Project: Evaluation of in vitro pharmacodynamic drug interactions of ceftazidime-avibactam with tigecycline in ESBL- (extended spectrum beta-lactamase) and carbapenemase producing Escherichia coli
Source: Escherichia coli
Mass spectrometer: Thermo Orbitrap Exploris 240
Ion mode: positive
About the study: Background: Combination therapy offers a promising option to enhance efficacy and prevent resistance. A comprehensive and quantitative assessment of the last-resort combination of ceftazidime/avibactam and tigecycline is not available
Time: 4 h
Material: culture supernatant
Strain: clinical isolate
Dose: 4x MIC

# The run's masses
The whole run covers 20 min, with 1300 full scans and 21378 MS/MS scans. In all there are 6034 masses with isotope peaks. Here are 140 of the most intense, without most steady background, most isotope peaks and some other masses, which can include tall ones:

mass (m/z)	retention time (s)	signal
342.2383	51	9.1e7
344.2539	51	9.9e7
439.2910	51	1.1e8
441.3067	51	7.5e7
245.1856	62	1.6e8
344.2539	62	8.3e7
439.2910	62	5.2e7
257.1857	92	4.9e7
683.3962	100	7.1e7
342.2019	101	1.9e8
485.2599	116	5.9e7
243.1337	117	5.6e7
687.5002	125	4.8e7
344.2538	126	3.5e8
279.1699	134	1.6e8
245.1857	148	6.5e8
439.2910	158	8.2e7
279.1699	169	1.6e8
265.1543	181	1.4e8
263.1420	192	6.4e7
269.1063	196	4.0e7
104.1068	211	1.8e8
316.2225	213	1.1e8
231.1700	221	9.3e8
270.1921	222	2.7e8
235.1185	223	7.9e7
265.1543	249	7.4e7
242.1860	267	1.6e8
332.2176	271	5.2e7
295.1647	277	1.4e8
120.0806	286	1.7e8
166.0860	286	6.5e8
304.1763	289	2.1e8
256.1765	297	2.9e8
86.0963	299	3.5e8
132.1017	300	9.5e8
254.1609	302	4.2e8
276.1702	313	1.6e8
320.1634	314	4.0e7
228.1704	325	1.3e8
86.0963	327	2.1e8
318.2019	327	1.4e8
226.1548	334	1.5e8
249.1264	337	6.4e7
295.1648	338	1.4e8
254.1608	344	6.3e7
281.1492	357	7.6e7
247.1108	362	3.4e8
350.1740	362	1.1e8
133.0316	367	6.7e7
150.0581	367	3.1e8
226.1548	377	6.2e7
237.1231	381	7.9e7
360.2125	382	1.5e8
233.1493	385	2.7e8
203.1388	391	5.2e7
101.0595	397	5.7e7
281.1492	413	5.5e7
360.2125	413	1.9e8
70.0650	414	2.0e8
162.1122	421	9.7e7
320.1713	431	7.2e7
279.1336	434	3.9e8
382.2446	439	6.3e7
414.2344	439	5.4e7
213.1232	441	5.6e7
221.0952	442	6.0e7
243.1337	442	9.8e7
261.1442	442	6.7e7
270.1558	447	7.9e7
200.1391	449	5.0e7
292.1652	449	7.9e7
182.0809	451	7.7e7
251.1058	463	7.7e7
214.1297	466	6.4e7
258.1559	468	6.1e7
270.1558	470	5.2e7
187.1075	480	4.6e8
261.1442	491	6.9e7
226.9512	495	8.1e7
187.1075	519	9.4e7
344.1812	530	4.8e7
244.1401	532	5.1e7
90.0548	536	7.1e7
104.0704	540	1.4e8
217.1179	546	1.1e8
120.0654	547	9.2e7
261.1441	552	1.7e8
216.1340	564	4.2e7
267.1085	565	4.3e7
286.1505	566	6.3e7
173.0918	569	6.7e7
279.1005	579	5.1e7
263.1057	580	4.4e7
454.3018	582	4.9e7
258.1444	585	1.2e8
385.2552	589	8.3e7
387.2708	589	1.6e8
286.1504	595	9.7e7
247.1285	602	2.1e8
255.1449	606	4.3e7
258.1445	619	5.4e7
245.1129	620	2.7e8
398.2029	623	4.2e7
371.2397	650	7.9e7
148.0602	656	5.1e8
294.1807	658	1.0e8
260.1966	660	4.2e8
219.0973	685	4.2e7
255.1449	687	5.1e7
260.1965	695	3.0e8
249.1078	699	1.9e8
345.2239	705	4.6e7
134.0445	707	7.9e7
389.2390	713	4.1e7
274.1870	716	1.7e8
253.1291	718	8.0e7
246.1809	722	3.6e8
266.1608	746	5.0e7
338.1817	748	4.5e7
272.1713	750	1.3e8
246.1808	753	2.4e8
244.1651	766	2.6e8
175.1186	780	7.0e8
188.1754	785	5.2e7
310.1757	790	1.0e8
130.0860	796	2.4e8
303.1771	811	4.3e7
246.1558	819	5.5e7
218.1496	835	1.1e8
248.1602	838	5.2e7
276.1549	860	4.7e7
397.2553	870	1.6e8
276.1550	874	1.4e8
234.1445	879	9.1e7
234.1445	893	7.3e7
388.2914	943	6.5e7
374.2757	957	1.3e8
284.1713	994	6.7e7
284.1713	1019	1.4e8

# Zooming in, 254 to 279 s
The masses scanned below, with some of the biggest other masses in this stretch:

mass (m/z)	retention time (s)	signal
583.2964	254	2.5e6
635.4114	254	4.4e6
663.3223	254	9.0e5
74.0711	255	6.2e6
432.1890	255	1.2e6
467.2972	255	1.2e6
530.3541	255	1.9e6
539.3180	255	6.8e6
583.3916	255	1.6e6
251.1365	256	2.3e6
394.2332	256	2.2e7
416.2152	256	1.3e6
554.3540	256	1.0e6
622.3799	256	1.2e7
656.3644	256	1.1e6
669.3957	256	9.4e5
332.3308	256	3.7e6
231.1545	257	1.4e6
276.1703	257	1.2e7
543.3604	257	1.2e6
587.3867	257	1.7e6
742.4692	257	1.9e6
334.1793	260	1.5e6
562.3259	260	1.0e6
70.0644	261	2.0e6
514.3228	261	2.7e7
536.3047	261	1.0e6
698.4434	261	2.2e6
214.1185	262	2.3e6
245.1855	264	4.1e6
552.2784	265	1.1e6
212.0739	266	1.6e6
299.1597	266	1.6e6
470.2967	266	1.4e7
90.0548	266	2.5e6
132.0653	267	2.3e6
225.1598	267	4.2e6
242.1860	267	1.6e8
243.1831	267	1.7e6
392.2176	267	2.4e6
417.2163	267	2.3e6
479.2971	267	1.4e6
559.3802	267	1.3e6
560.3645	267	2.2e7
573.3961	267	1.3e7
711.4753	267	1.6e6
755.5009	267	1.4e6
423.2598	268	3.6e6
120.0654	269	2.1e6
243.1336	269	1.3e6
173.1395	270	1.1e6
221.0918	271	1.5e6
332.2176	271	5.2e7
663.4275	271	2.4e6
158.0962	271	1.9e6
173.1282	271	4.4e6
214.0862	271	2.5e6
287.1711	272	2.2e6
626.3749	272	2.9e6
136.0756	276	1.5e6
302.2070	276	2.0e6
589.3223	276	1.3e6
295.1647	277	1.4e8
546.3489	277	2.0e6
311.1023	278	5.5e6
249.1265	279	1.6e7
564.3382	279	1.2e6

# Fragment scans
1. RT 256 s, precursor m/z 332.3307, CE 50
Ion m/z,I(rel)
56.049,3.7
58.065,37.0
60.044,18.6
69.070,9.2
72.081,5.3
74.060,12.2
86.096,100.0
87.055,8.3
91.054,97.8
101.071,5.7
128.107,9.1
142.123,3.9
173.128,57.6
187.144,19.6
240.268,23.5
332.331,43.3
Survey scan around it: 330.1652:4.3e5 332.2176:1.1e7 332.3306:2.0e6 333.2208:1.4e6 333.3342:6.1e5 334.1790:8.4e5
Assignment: [M]+ of C23H42N; probably Benzyl-dimethyl-tetradecylammonium, CCCCCCCCCCCCCC[N+](C)(C)Cc1ccccc1 or a near isomer. Estimated probability 0.79. Class: Benzene and substituted derivatives. The spectrum may be mixed.
Fragment ions:
  m/z 58.065 C3H8N+
  m/z 69.070 C5H9+
  m/z 72.081 C4H10N+
  m/z 86.096 C5H12N+
  m/z 91.054 C7H7+
  m/z 240.268 C16H34N+
  m/z 332.331 precursor

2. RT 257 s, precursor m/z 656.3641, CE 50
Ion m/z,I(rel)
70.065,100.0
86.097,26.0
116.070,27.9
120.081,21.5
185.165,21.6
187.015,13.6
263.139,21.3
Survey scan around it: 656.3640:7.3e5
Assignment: Low-mass fragments fit 120.081 C8H10N+, 116.070 C5H10NO2+, 86.097 C5H12N+, 70.065 C4H8N+. No formula scored well. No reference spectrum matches.

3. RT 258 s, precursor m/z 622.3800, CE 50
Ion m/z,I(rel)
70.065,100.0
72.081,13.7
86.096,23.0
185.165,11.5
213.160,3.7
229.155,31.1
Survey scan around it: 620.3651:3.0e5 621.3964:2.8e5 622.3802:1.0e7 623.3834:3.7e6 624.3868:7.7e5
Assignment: Low-mass fragments fit 86.096 C5H12N+, 72.081 C4H10N+, 70.065 C4H8N+. No formula scored well. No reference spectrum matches.

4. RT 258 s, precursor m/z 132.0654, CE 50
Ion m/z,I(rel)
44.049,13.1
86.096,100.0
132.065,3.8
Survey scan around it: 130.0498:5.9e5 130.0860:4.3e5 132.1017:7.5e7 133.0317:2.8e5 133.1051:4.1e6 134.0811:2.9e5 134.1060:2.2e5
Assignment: Composition C5H10NO3+; not identified further. Some main peaks are unassigned, so the spectrum may be mixed. The spectrum may be mixed.

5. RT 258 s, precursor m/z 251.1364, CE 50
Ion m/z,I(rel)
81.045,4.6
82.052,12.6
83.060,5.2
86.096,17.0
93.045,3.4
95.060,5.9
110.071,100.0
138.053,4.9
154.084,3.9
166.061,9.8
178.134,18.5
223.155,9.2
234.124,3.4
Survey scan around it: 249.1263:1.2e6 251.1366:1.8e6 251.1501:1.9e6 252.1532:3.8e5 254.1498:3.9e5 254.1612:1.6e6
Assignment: Composition C11H20N2NaO3+; not identified further. This ion alone may not settle the call. The spectrum may be mixed.

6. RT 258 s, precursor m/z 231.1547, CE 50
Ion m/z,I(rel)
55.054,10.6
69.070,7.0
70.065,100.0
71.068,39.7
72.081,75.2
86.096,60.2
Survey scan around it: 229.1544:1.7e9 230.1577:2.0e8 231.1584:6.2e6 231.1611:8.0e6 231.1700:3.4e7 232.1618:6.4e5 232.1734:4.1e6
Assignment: No formula scored well. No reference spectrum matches. The spectrum may be mixed.

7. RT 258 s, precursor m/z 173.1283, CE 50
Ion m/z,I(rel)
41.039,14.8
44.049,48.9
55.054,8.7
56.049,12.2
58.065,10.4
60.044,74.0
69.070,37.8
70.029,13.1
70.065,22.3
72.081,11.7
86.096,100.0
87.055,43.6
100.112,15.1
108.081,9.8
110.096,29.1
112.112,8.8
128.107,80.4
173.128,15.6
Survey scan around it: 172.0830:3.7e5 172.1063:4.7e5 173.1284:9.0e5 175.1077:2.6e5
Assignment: C8H17N2O2+; most likely C8H16N2O2 as [M+H]+. No structure assigned. Estimated probability 0.70.
Fragment ions:
  m/z 41.039 C3H5+
  m/z 44.049 C2H6N+
  m/z 55.054 C4H7+
  m/z 56.049 C3H6N+
  m/z 58.065 C3H8N+
  m/z 60.044 C2H6NO+
  m/z 69.070 C5H9+
  m/z 70.029 C3H4NO+
  m/z 70.065 C4H8N+
  m/z 72.081 C4H10N+
  m/z 86.096 C5H12N+
  m/z 87.055 C3H7N2O+
  m/z 100.112 C6H14N+
  m/z 108.081 C7H10N+
  m/z 110.096 C7H12N+
  m/z 112.112 C7H14N+
  m/z 128.107 C7H14NO+
  m/z 173.128 precursor

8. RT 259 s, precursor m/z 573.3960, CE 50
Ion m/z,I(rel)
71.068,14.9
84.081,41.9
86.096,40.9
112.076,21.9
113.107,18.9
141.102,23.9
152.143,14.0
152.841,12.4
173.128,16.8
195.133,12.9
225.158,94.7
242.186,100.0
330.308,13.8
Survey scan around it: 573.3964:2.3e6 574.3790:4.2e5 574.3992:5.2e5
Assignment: Low-mass fragments fit 141.102 C7H13N2O+, 113.107 C6H13N2+, 112.076 C6H10NO+, 86.096 C5H12N+, 84.081 C5H10N+. Ranked ion formulas (unconfirmed): C27H53N6O7+, score 0.19. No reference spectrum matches.

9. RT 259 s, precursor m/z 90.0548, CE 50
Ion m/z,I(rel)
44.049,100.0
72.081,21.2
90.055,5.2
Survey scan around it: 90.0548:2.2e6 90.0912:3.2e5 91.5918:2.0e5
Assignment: C3H8NO2+; most likely C3H7NO2 as [M+H]+. No structure assigned. Estimated probability 0.83.
Fragment ions:
  m/z 44.049 C2H6N+
  m/z 90.055 precursor

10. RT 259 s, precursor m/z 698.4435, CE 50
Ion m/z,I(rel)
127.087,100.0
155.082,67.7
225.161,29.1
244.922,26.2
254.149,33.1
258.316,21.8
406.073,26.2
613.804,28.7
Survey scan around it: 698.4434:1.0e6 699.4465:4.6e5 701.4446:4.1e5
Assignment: Low-mass fragments fit 155.082 C7H11N2O2+, 127.087 C6H11N2O+. No formula scored well. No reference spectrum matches.

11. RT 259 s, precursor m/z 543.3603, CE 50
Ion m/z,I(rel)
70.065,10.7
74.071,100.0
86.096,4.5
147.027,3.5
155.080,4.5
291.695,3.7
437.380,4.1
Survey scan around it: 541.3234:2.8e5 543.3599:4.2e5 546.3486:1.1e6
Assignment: Low-mass fragments fit 74.071 C2H8N3+, 70.065 C4H8N+. No formula scored well. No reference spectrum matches.

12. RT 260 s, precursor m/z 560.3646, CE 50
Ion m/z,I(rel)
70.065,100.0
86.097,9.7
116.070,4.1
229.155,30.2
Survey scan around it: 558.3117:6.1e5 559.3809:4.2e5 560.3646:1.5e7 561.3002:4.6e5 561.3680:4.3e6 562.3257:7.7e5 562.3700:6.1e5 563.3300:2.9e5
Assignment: Low-mass fragments fit 86.097 C5H12N+, 70.065 C4H8N+. No formula scored well. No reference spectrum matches.

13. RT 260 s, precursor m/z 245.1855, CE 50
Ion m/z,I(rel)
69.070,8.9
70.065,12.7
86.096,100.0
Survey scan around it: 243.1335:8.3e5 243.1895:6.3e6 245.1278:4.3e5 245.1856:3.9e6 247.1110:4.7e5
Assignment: [M+H]+ of C12H24N2O3; a weak lead is H-Leu-Ile-OH, CCC(C)C(NC(=O)C(N)CC(C)C)C(=O)O or something close to it. Estimated probability 0.58. Class: Carboxylic acids and derivatives.
Fragment ions:
  m/z 69.070 C5H9+
  m/z 70.065 C4H8N+
  m/z 86.096 C5H12N+

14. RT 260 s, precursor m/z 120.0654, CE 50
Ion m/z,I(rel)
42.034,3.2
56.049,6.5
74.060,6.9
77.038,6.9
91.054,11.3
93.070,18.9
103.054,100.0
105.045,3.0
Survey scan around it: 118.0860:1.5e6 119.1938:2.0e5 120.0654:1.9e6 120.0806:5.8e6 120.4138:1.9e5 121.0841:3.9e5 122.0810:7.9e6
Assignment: Composition C4H10NO3+; not identified further. The spectrum may be mixed.

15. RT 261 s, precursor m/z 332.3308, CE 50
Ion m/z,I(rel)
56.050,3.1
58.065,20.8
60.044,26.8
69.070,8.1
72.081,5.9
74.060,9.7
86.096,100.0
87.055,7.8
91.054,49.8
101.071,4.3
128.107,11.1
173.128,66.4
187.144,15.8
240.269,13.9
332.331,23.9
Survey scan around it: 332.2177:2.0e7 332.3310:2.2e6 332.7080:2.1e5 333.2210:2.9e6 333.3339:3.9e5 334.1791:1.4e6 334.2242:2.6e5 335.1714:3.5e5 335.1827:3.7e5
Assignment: [M]+ of C23H42N; probably Benzyl-dimethyl-tetradecylammonium, CCCCCCCCCCCCCC[N+](C)(C)Cc1ccccc1 or a near isomer. Estimated probability 0.79. Class: Benzene and substituted derivatives. The spectrum may be mixed.
Fragment ions:
  m/z 58.065 C3H8N+
  m/z 69.070 C5H9+
  m/z 72.081 C4H10N+
  m/z 86.096 C5H12N+
  m/z 91.054 C7H7+
  m/z 240.269 C16H34N+
  m/z 332.331 precursor

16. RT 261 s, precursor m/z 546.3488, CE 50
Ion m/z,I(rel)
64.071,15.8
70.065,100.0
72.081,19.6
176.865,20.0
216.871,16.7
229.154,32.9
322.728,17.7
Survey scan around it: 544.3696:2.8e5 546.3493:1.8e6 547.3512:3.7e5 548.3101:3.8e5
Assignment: Low-mass fragments fit 72.081 C4H10N+, 70.065 C4H8N+. No formula scored well. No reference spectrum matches.

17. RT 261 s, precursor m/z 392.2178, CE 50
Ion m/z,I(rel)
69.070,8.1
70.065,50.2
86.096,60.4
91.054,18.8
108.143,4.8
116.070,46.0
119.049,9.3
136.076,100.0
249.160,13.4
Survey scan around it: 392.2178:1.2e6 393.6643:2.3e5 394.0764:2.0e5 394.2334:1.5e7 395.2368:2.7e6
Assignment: [M+H]+ of C20H29N3O5; a weak lead is Tyr-Ile-Pro, CCC(C)C(NC(=O)C(N)Cc1ccc(O)cc1)C(=O)N1CCCC1C(=O)O or something close to it. Estimated probability 0.53.
Fragment ions:
  m/z 69.070 C5H9+
  m/z 70.065 C4H8N+
  m/z 86.096 C5H12N+
  m/z 91.054 C7H7+
  m/z 116.070 C5H10NO2+
  m/z 119.049 C8H7O+
  m/z 136.076 C8H10NO+
  m/z 249.160 C14H21N2O2+
Candidates for C20H29N3O5 [M+H]+, with the chance of each:
  Tyr-Ile-Pro, CCC(C)C(NC(=O)C(N)Cc1ccc(O)cc1)C(=O)N1CCCC1C(=O)O: 0.25
  Tyr-Leu-Pro, CC(C)CC(NC(=O)C(N)Cc1ccc(O)cc1)C(=O)N1CCCC1C(=O)O: 0.05
  Leu-Tyr-Pro, CC(C)CC(N)C(=O)NC(Cc1ccc(O)cc1)C(=O)N1CCCC1C(=O)O: 0.03
  Ile-Tyr-Pro, CCC(C)C(N)C(=O)NC(Cc1ccc(O)cc1)C(=O)N1CCCC1C(=O)O: 0.03
  not listed: 0.64

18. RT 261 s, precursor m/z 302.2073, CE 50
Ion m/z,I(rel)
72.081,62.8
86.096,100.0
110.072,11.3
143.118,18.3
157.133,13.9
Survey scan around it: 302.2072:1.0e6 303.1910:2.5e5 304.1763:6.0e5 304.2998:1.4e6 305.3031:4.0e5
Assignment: [M+H]+ of C14H27N3O4; a weak lead is Ala-Leu-Val, CC(C)CC(NC(=O)C(C)N)C(=O)NC(C(=O)O)C(C)C or something close to it. Estimated probability 0.51.
Fragment ions:
  m/z 72.081 C4H10N+
  m/z 86.096 C5H12N+
  m/z 110.072 C5H8N3+
  m/z 143.118 C7H15N2O+
  m/z 157.133 C8H17N2O+

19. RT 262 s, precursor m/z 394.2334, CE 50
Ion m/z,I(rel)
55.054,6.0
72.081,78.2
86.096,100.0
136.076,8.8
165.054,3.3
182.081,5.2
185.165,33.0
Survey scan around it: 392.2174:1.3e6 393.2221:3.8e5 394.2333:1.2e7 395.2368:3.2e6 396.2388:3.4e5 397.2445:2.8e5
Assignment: [M+H]+ of C20H31N3O5; a weak lead is Leu-Val-Tyr, CC(C)CC(N)C(=O)NC(C(=O)NC(Cc1ccc(O)cc1)C(=O)O)C(C)C or something close to it. Estimated probability 0.53. Class: Polypeptides.
Fragment ions:
  m/z 55.054 C4H7+
  m/z 72.081 C4H10N+
  m/z 86.096 C5H12N+
  m/z 136.076 C8H10NO+
  m/z 182.081 C9H12NO3+
  m/z 185.165 C10H21N2O+
Candidates for C20H31N3O5 [M+H]+, with the chance of each:
  Leu-Val-Tyr, CC(C)CC(N)C(=O)NC(C(=O)NC(Cc1ccc(O)cc1)C(=O)O)C(C)C: 0.41
  Ile-Val-Tyr, CCC(C)C(N)C(=O)NC(C(=O)NC(Cc1ccc(O)cc1)C(=O)O)C(C)C: 0.12
  not listed: 0.47

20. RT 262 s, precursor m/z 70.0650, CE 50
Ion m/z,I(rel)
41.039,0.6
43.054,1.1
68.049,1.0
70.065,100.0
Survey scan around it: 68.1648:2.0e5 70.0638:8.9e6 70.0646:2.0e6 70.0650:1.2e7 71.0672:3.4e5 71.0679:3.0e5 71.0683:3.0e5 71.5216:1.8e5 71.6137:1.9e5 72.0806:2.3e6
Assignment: Composition C4H8N+; not identified further. May be an in-source fragment. Estimated probability 0.99.
Fragment ions:
  m/z 41.039 C3H5+
  m/z 43.054 C3H7+
  m/z 70.065 precursor

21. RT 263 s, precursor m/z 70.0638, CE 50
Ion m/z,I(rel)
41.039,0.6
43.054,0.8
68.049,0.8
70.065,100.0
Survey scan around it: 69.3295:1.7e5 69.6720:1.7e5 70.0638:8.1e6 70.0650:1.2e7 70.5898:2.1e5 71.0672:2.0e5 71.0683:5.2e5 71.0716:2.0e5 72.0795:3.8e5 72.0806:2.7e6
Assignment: Best ion formula, uncertain: C4H8N+. Estimated probability 0.88.
Fragment ions:
  m/z 41.039 C3H5+
  m/z 43.054 C3H7+
  m/z 70.065 precursor

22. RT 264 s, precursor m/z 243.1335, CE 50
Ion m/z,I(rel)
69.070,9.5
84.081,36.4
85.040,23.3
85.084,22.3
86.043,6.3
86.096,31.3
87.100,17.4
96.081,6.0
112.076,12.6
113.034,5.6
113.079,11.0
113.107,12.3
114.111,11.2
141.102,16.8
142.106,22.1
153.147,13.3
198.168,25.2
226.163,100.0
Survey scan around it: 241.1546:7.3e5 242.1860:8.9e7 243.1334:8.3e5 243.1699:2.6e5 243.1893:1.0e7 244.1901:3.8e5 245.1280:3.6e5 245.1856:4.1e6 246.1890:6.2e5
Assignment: Composition C11H19N2O4+; not identified further. A better scan would help confirm this. Some main peaks are unassigned, so the spectrum may be mixed. The spectrum may be mixed.

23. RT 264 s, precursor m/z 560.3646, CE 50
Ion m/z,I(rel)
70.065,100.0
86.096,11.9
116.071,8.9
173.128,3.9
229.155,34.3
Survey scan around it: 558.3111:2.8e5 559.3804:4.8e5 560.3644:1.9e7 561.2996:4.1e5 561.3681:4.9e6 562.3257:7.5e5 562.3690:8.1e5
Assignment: Low-mass fragments fit 116.071 C5H10NO2+, 86.096 C5H12N+, 70.065 C4H8N+. No formula scored well. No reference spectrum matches.

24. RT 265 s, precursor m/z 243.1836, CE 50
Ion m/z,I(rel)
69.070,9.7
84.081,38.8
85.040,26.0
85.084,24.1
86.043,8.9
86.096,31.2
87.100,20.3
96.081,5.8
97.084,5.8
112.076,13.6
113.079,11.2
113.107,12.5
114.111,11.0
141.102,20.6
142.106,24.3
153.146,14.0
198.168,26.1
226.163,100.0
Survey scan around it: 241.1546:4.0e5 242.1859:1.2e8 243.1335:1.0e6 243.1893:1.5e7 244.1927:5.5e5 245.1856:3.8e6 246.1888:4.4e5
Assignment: Low-mass fragments fit 113.107 C6H13N2+, 96.081 C6H10N+, 86.096 C5H12N+, 84.081 C5H10N+, 69.070 C5H9+. No formula scored well. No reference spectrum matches. The spectrum may be mixed.

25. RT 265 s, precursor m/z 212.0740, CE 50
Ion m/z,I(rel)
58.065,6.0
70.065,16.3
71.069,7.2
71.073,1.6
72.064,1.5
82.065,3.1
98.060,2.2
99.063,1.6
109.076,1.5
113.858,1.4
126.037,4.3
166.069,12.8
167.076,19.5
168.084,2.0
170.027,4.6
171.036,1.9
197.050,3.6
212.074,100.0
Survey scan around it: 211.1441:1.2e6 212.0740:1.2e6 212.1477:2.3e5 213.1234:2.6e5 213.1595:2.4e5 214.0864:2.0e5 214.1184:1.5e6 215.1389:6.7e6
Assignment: Precursor loses C3H6 to 170.027, CO2 to 168.084, CH2O2 to 166.069. Ranked ion formulas (unconfirmed): C10H14NO2S+, score 0.82. The first would be C10H13NO2S as [M+H]+. If C10H14NO2S+: fragments: 170.027 C7H8NO2S+, 168.084 C9H14NS+, 166.069 C9H12NS+, 126.037 C6H8NS+, 98.060 C5H8NO+, 82.065 C5H8N+, 70.065 C4H8N+, 58.065 C3H8N+. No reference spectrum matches.

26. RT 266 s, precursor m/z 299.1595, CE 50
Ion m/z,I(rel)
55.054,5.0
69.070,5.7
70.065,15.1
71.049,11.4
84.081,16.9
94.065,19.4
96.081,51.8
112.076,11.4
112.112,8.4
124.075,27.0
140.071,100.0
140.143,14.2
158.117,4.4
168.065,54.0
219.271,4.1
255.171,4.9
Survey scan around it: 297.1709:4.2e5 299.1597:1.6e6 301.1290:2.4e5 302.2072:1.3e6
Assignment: C14H23N2O5+; most likely C14H22N2O5 as [M+H]+. No structure assigned. Estimated probability 0.74.
Fragment ions:
  m/z 55.054 C4H7+
  m/z 69.070 C5H9+
  m/z 70.065 C4H8N+
  m/z 71.049 C4H7O+
  m/z 84.081 C5H10N+
  m/z 94.065 C6H8N+
  m/z 96.081 C6H10N+
  m/z 112.076 C6H10NO+
  m/z 112.112 C7H14N+
  m/z 124.075 C7H10NO+
  m/z 140.071 C7H10NO2+
  m/z 140.143 C9H18N+
  m/z 158.117 C8H16NO2+
  m/z 168.065 C8H10NO3+

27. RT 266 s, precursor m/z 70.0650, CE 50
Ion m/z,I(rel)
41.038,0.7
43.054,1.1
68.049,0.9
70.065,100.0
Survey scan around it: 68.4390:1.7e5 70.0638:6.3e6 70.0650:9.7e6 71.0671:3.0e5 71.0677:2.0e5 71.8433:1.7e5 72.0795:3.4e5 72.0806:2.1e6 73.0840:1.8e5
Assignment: Composition C4H8N+; not identified further. May be an in-source fragment. Estimated probability 0.99.
Fragment ions:
  m/z 41.038 C3H5+
  m/z 43.054 C3H7+
  m/z 70.065 precursor

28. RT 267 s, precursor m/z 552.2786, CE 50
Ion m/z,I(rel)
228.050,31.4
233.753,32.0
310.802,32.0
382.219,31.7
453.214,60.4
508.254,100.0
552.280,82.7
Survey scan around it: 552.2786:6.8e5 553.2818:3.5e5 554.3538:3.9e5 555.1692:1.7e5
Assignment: Composition C24H43KN5O7+; not identified further. This ion alone may not settle the call.

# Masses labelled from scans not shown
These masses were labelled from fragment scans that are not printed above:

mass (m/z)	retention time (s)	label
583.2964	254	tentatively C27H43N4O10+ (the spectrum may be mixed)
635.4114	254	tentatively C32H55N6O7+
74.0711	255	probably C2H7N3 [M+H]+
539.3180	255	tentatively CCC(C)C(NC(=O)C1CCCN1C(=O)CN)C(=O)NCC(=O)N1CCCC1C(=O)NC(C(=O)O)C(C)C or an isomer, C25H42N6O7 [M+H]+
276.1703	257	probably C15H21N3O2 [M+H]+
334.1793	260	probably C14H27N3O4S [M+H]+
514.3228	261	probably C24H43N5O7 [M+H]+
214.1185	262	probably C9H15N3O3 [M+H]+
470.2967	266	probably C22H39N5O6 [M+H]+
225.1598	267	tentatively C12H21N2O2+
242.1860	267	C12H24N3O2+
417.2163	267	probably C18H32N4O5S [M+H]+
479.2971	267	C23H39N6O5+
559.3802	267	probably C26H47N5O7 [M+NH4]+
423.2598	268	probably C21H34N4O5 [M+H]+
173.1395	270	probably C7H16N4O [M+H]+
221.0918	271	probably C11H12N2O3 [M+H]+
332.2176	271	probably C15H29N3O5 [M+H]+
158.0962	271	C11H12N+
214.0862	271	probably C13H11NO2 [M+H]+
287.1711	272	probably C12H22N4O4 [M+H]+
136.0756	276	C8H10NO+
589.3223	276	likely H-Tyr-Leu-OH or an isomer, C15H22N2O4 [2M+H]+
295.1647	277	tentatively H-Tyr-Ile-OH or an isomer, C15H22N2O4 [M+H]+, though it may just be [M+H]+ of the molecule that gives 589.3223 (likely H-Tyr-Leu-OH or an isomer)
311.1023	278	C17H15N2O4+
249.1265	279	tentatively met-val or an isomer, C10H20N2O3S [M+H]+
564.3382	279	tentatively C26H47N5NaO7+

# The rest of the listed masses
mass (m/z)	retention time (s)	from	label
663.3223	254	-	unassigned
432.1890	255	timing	probably [M+K]+ of the molecule that gives 394.2332 (tentatively Leu-Val-Tyr or an isomer)
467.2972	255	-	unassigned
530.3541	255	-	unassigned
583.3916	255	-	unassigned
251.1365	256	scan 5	probably C11H20N2NaO3+ (the spectrum may be mixed)
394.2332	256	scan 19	tentatively Leu-Val-Tyr or an isomer, C20H31N3O5 [M+H]+
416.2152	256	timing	probably [M+Na]+ of the molecule that gives 394.2332 (tentatively Leu-Val-Tyr or an isomer)
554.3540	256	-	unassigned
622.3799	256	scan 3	unassigned
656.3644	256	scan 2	unassigned
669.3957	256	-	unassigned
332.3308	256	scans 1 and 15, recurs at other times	likely Benzyl-dimethyl-tetradecylammonium or an isomer, C23H42N [M]+ (the spectrum may be mixed), usually a lab contaminant (perhaps background, or a peak's tail)
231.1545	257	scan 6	unassigned
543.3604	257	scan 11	unassigned
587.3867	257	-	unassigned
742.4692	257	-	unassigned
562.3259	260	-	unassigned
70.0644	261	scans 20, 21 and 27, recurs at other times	C4H8N+ (perhaps background, or a peak's tail)
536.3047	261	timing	probably [M+Na]+ of the molecule that gives 514.3228 (C24H43N5O7)
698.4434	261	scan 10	unassigned
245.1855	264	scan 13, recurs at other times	tentatively H-Leu-Ile-OH or an isomer, C12H24N2O3 [M+H]+ (perhaps background, or a peak's tail)
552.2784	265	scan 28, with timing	probably [M+K]+ of the molecule that gives 514.3228 (C24H43N5O7)
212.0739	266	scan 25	unassigned
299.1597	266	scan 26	probably C14H22N2O5 [M+H]+
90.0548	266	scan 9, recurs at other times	probably C3H7NO2 [M+H]+ (perhaps background, or a peak's tail)
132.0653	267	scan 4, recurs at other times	probably C5H10NO3+ (the spectrum may be mixed) (perhaps background, or a peak's tail)
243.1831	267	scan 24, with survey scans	probably an isotope peak of 242.1860
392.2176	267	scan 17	tentatively Tyr-Ile-Pro or an isomer, C20H29N3O5 [M+H]+
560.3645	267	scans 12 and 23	unassigned
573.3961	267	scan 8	unassigned
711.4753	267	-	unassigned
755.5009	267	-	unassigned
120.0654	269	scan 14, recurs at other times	probably C4H10NO3+ (the spectrum may be mixed) (perhaps background, or a peak's tail)
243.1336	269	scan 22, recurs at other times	probably C11H19N2O4+ (the spectrum may be mixed) (perhaps background, or a peak's tail)
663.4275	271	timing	probably [2M+H]+ of the molecule that gives 332.2176 (C15H29N3O5)
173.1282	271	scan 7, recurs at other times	probably C8H16N2O2 [M+H]+ (perhaps background, or a peak's tail)
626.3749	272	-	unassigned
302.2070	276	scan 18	tentatively Ala-Leu-Val or an isomer, C14H27N3O4 [M+H]+
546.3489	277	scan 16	unassigned

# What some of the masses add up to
- At 256 s, 3 masses probably come from one molecule, tentatively Leu-Val-Tyr or an isomer (C20H31N3O5): 394.2332 [M+H]+, 416.2152 [M+Na]+ and 432.1890 [M+K]+.
- At 261 s, 3 masses probably come from one molecule, C24H43N5O7: 514.3228 [M+H]+, 536.3047 [M+Na]+ and 552.2784 [M+K]+.
- At 271 s, 2 masses probably come from one molecule, C15H29N3O5: 332.2176 [M+H]+ and 663.4275 [2M+H]+.